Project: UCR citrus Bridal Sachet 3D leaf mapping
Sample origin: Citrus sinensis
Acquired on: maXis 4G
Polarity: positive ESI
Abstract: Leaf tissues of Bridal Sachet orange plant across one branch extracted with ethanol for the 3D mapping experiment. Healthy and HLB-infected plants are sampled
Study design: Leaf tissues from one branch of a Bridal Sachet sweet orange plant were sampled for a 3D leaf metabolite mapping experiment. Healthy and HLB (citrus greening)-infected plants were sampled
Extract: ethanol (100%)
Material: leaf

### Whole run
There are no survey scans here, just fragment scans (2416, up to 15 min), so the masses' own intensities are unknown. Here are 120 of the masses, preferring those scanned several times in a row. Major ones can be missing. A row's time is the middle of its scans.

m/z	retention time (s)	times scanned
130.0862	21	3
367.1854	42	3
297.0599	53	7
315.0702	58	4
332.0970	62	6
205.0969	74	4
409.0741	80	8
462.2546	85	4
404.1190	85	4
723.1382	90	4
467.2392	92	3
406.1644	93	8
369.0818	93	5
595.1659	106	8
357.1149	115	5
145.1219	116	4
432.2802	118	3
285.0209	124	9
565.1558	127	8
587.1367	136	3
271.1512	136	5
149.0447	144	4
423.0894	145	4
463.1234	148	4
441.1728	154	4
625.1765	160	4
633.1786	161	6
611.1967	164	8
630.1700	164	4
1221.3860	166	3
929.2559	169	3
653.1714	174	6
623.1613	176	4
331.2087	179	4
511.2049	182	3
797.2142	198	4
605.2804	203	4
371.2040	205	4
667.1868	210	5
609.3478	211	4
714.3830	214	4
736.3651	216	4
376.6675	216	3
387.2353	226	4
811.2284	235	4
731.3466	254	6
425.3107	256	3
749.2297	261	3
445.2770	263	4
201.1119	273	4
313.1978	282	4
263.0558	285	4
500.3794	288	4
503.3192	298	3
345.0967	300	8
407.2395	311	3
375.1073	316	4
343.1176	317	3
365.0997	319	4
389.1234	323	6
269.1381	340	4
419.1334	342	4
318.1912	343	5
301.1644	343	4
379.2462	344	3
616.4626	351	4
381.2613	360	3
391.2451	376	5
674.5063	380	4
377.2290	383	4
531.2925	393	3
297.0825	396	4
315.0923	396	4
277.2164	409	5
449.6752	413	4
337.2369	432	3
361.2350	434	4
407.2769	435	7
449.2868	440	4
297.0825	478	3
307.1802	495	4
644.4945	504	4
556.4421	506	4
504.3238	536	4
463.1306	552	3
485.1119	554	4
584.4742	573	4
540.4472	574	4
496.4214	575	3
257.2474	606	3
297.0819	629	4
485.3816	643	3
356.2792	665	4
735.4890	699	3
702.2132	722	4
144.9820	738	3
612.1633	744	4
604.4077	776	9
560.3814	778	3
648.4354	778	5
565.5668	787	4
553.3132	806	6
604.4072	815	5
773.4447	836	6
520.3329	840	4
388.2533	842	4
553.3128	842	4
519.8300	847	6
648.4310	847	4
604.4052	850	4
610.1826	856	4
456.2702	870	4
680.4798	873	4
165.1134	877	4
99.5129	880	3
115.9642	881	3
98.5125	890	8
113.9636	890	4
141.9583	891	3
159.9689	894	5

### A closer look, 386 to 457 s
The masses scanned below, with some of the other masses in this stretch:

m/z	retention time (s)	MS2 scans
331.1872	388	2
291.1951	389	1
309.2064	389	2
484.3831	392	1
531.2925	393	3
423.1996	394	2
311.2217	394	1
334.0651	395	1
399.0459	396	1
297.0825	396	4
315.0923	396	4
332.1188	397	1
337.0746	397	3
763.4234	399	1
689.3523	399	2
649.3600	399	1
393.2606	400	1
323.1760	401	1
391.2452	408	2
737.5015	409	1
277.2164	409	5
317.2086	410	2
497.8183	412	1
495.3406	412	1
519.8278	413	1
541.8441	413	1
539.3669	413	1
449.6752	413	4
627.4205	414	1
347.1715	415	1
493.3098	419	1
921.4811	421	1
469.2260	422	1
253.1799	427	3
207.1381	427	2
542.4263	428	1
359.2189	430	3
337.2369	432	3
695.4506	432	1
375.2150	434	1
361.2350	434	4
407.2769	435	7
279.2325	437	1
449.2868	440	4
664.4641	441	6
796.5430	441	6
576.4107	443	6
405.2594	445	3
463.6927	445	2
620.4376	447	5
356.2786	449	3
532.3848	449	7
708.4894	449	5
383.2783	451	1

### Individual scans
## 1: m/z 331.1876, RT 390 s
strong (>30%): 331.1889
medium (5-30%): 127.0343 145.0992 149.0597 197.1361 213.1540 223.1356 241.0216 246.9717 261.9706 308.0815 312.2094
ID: Ion formula C18H28NaO4+; adduct and structure open. Another ion of the same compound would help confirm this.

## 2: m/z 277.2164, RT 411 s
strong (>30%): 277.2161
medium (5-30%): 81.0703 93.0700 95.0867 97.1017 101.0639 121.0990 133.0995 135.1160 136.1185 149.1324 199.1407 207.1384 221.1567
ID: Ion formula C18H29O2+; adduct and structure open. (p = 0.98)

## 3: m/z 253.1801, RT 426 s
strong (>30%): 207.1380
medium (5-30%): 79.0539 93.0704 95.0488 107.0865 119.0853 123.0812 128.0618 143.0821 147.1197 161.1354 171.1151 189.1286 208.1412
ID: Ion formula C15H25O3+; adduct and structure open. (p = 1.00).
Chance of each structure for C15H24O3 [M+H]+: ethyl 8-(5-oxocyclopenten-1-yl)octanoate, CCOC(=O)CCCCCCCC1=CCCC1=O (in silico) (0.09); ethyl 7-(6-oxocyclohexen-1-yl)heptanoate, CCOC(=O)CCCCCCC1=CCCCC1=O (0.04); ethyl 7-(3-methyl-5-oxocyclopenten-1-yl)heptanoate, CCOC(=O)CCCCCCC1=CC(C)CC1=O (0.03); something else (0.84)

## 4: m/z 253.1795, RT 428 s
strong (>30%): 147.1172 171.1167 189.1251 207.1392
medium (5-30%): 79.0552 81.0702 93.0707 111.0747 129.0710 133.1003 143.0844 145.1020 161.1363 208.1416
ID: Ion formula C15H25O3+; adduct and structure open. (p = 1.00)

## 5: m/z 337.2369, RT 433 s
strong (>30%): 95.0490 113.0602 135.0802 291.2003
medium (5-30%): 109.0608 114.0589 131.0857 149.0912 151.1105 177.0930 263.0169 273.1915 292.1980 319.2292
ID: Ion formula C20H33O4+; adduct and structure open. (p = 0.99)

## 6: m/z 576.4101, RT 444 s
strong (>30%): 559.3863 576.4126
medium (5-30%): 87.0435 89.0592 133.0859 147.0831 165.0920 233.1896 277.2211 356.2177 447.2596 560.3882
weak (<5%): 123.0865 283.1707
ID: Likely Anapoe-X-114, CC(C)(C)CC(C)(C)c1ccc(OCCOCCOCCOCCOCCOCCOCCOCCO)cc1 (C30H54O9, [M+NH4]+). This scan alone may not settle the call. (p = 0.70).
Chance of each structure for C30H54O9 [M+NH4]+: Anapoe-X-114, CC(C)(C)CC(C)(C)c1ccc(OCCOCCOCCOCCOCCOCCOCCOCCO)cc1 (0.70); CCCCCCCCc1ccc(OCCOCCOCCOCCOCCOCCOCCOCCO)cc1 (0.03); something else (0.27)

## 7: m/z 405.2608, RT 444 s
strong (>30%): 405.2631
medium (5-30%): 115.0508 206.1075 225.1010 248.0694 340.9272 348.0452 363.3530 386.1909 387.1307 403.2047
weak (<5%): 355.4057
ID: Tentative composition C22H38NaO5+. Another ion of the same compound would help confirm this.

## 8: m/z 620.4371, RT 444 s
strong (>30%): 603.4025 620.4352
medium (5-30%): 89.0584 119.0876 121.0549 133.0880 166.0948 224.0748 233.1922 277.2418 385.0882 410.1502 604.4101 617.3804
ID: Tentative composition C32H62NO10+. This scan alone may not settle the call.

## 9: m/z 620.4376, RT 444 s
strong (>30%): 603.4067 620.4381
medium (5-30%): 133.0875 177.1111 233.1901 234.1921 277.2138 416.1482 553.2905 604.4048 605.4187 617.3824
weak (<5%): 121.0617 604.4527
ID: Mass differences fit NH3 to 603.4067. Tentative composition C32H62NO10+. (p = 0.58)

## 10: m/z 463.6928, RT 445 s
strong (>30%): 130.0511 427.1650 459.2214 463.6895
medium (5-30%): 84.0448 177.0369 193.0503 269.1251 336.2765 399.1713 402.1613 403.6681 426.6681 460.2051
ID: Mass differences fit C2H4O2 to 403.6681. Low-mass fragments fit 84.0448 C4H6NO+. Often a marker: 84.0448 (glutamate or glutamine fragment); isomers are possible. No formula scored well. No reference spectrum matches.

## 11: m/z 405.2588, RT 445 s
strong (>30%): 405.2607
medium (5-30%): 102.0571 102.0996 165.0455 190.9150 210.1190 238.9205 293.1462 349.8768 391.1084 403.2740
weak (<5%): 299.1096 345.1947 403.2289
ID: Tentative composition C22H38NaO5+. Another ion of the same compound would help confirm this.

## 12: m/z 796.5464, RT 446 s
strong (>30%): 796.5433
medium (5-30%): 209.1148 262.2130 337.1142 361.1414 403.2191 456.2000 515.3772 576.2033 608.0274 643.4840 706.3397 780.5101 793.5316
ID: Ion formula C40H78NO14+; adduct and structure open. This scan alone may not settle the call.

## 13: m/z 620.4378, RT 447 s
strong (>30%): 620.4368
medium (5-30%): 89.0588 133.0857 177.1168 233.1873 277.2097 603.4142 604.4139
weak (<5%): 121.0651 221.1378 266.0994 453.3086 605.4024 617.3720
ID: Tentative composition C32H62NO10+.

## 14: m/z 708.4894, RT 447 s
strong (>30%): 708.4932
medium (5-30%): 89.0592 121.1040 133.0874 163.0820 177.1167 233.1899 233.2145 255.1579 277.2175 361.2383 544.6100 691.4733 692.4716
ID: Ion formula C36H70NO12+; adduct and structure open. This scan alone may not settle the call. (p = 0.97)

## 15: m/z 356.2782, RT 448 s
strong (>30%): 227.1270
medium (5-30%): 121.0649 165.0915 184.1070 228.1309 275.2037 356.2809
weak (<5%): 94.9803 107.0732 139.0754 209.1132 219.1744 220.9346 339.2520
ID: Tentative composition C20H38NO4+. This scan alone may not settle the call. (p = 0.85)

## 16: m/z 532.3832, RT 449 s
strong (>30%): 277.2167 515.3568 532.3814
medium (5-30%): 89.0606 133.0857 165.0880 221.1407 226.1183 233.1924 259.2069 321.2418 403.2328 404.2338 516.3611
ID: Mass differences fit NH3 to 515.3568. Ion formula C28H54NO8+; adduct and structure open. This scan alone may not settle the call. (p = 0.97)

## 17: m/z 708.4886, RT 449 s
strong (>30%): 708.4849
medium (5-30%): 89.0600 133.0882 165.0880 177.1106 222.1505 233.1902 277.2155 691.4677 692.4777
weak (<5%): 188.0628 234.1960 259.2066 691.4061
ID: Tentative composition C36H70NO12+. (p = 0.60).
Chance of each structure for C36H66O12 [M+NH4]+: Octoxynol-11, CC(C)(C)CC(C)(C)c1ccc(OCCOCCOCCOCCOCCOCCOCCOCCOCCOCCOCCO)cc1 (0.18); CCCCCCCCc1ccc(OCCOCCOCCOCCOCCOCCOCCOCCOCCOCCOCCO)cc1 (0.04); something else (0.78)

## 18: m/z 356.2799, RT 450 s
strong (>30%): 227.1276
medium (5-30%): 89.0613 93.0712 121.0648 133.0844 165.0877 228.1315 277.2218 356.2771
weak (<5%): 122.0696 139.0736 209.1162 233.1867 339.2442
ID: [M+NH4]+ of C20H34O4; best candidate, uncertain: CC(C)(C)CC(C)(C)c1ccc(OCCOCCOCCO)cc1. This scan alone may not settle the call. (p = 0.58).
Chance of each structure for C20H34O4 [M+NH4]+: CC(C)(C)CC(C)(C)c1ccc(OCCOCCOCCO)cc1 (0.58); CCCCCC(C)(C)c1ccc(OCCOCCOCCO)cc1 (0.03); something else (0.39)

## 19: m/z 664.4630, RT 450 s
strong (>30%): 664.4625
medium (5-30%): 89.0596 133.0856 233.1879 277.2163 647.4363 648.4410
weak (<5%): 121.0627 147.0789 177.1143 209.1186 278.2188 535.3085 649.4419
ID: Ion formula C34H66NO11+; adduct and structure open. (p = 0.99)

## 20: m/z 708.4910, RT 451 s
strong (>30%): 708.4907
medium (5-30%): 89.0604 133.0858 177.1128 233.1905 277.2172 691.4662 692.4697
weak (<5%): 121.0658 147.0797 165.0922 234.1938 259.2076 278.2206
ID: Mass differences fit NH3 to 691.4662. [M+NH4]+ of C36H66O12; best candidate, uncertain: Octoxynol-11, CC(C)(C)CC(C)(C)c1ccc(OCCOCCOCCOCCOCCOCCOCCOCCOCCOCCOCCO)cc1. (p = 0.51).
Chance of each structure for C36H66O12 [M+NH4]+: Octoxynol-11, CC(C)(C)CC(C)(C)c1ccc(OCCOCCOCCOCCOCCOCCOCCOCCOCCOCCOCCO)cc1 (0.51); CCCCCCCCc1ccc(OCCOCCOCCOCCOCCOCCOCCOCCOCCOCCOCCO)cc1 (0.11); something else (0.38)

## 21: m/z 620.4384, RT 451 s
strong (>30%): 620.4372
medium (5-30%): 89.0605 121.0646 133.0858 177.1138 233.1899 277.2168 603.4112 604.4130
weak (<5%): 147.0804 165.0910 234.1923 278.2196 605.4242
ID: Ion formula C32H62NO10+; adduct and structure open. (p = 0.99) Class: Benzene and substituted derivatives.

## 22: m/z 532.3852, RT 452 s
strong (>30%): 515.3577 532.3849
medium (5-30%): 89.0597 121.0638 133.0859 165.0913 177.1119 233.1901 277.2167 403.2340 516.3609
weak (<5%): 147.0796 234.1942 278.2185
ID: Mass differences fit NH3 to 515.3577. Likely CC(C)(C)CC(C)(C)c1ccc(OCCOCCOCCOCCOCCOCCOCCO)cc1 (C28H50O8, [M+NH4]+). (p = 0.76).
Chance of each structure for C28H50O8 [M+NH4]+: CC(C)(C)CC(C)(C)c1ccc(OCCOCCOCCOCCOCCOCCOCCO)cc1 (0.76); CCCCCC(C)(C)c1ccc(OCCOCCOCCOCCOCCOCCOCCO)cc1 (0.04); something else (0.20)

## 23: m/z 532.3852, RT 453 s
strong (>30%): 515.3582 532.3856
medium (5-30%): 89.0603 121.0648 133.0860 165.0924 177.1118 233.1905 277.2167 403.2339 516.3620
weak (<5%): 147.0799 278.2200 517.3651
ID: Mass differences fit NH3 to 515.3582. Likely CC(C)(C)CC(C)(C)c1ccc(OCCOCCOCCOCCOCCOCCOCCO)cc1 (C28H50O8, [M+NH4]+). (p = 0.76).
Chance of each structure for C28H50O8 [M+NH4]+: CC(C)(C)CC(C)(C)c1ccc(OCCOCCOCCOCCOCCOCCOCCO)cc1 (0.76); CCCCCC(C)(C)c1ccc(OCCOCCOCCOCCOCCOCCOCCO)cc1 (0.04); something else (0.20)

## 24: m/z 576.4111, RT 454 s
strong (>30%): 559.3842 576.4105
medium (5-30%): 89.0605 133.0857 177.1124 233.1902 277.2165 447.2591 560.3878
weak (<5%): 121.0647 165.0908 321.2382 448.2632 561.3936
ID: Mass differences fit NH3 to 559.3842. Likely Anapoe-X-114, CC(C)(C)CC(C)(C)c1ccc(OCCOCCOCCOCCOCCOCCOCCOCCO)cc1 (C30H54O9, [M+NH4]+). (p = 0.75).
Chance of each structure for C30H54O9 [M+NH4]+: Anapoe-X-114, CC(C)(C)CC(C)(C)c1ccc(OCCOCCOCCOCCOCCOCCOCCOCCO)cc1 (0.75); CCCCCCCCc1ccc(OCCOCCOCCOCCOCCOCCOCCOCCO)cc1 (0.04); something else (0.21)

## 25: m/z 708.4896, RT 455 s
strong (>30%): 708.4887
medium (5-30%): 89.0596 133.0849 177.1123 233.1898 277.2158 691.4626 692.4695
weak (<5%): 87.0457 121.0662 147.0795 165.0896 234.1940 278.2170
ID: Mass differences fit NH3 to 691.4626. [M+NH4]+ of C36H66O12; best candidate, uncertain: Octoxynol-11, CC(C)(C)CC(C)(C)c1ccc(OCCOCCOCCOCCOCCOCCOCCOCCOCCOCCOCCO)cc1. (p = 0.51).
Chance of each structure for C36H66O12 [M+NH4]+: Octoxynol-11, CC(C)(C)CC(C)(C)c1ccc(OCCOCCOCCOCCOCCOCCOCCOCCOCCOCCOCCO)cc1 (0.51); CCCCCCCCc1ccc(OCCOCCOCCOCCOCCOCCOCCOCCOCCOCCOCCO)cc1 (0.11); something else (0.38)

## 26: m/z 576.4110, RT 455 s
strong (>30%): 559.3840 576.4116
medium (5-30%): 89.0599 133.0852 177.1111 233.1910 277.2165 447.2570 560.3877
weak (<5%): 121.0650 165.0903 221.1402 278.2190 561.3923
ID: Mass differences fit NH3 to 559.3840. Likely Anapoe-X-114, CC(C)(C)CC(C)(C)c1ccc(OCCOCCOCCOCCOCCOCCOCCOCCO)cc1 (C30H54O9, [M+NH4]+). (p = 0.75).
Chance of each structure for C30H54O9 [M+NH4]+: Anapoe-X-114, CC(C)(C)CC(C)(C)c1ccc(OCCOCCOCCOCCOCCOCCOCCOCCO)cc1 (0.75); CCCCCCCCc1ccc(OCCOCCOCCOCCOCCOCCOCCOCCO)cc1 (0.04); something else (0.21)

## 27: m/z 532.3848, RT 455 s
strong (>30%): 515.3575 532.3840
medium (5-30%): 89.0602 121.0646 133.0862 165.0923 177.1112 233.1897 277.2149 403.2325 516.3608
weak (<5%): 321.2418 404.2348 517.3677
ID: Mass differences fit NH3 to 515.3575. Likely CC(C)(C)CC(C)(C)c1ccc(OCCOCCOCCOCCOCCOCCOCCO)cc1 (C28H50O8, [M+NH4]+). (p = 0.76).
Chance of each structure for C28H50O8 [M+NH4]+: CC(C)(C)CC(C)(C)c1ccc(OCCOCCOCCOCCOCCOCCOCCO)cc1 (0.76); CCCCCC(C)(C)c1ccc(OCCOCCOCCOCCOCCOCCOCCO)cc1 (0.04); something else (0.20)

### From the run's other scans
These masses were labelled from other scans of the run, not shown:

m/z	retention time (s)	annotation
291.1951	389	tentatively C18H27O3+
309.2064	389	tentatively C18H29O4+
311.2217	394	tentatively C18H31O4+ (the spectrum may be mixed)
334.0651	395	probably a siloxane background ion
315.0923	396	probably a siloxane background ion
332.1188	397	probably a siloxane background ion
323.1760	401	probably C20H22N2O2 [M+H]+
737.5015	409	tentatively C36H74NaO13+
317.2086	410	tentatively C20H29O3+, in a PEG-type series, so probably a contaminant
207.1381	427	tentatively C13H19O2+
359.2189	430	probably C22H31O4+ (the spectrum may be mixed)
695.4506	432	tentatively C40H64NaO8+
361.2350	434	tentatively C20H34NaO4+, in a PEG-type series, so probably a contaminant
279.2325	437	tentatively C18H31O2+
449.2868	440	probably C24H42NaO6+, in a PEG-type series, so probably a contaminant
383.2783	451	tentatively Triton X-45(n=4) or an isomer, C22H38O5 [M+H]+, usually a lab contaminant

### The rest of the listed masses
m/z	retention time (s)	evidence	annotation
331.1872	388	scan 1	probably C18H28NaO4+
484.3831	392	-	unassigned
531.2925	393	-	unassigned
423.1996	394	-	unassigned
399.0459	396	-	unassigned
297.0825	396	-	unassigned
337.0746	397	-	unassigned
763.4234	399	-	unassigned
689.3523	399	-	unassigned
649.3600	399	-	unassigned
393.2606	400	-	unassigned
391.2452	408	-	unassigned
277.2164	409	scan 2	C18H29O2+
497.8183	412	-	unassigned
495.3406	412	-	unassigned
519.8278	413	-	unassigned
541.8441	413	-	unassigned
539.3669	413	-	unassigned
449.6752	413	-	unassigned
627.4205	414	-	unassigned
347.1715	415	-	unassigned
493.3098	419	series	likely an ethoxylated polymer, in a series with steps of C2H4O
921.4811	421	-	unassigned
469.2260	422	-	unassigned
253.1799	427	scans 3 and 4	C15H25O3+
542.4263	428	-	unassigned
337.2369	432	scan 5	C20H33O4+
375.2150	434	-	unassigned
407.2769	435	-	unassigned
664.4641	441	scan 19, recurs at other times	C34H66NO11+ (perhaps background, or a peak's tail)
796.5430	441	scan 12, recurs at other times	probably C40H78NO14+ (perhaps background, or a peak's tail)
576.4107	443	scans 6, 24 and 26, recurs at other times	likely Anapoe-X-114, C30H54O9 [M+NH4]+, usually a lab contaminant (perhaps background, or a peak's tail)
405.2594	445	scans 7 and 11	tentatively C22H38NaO5+, in a PEG-type series, so probably a contaminant
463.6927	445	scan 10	unassigned
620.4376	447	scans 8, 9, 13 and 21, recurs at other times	tentatively C32H62NO10+ (perhaps background, or a peak's tail)
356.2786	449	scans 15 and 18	tentatively CC(C)(C)CC(C)(C)c1ccc(OCCOCCOCCO)cc1, C20H34O4 [M+NH4]+, usually a lab contaminant
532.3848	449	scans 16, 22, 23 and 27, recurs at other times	likely CC(C)(C)CC(C)(C)c1ccc(OCCOCCOCCOCCOCCOCCOCCO)cc1, C28H50O8 [M+NH4]+, usually a lab contaminant (perhaps background, or a peak's tail)
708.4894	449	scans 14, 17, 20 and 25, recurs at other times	tentatively Octoxynol-11, C36H66O12 [M+NH4]+, usually a lab contaminant (perhaps background, or a peak's tail)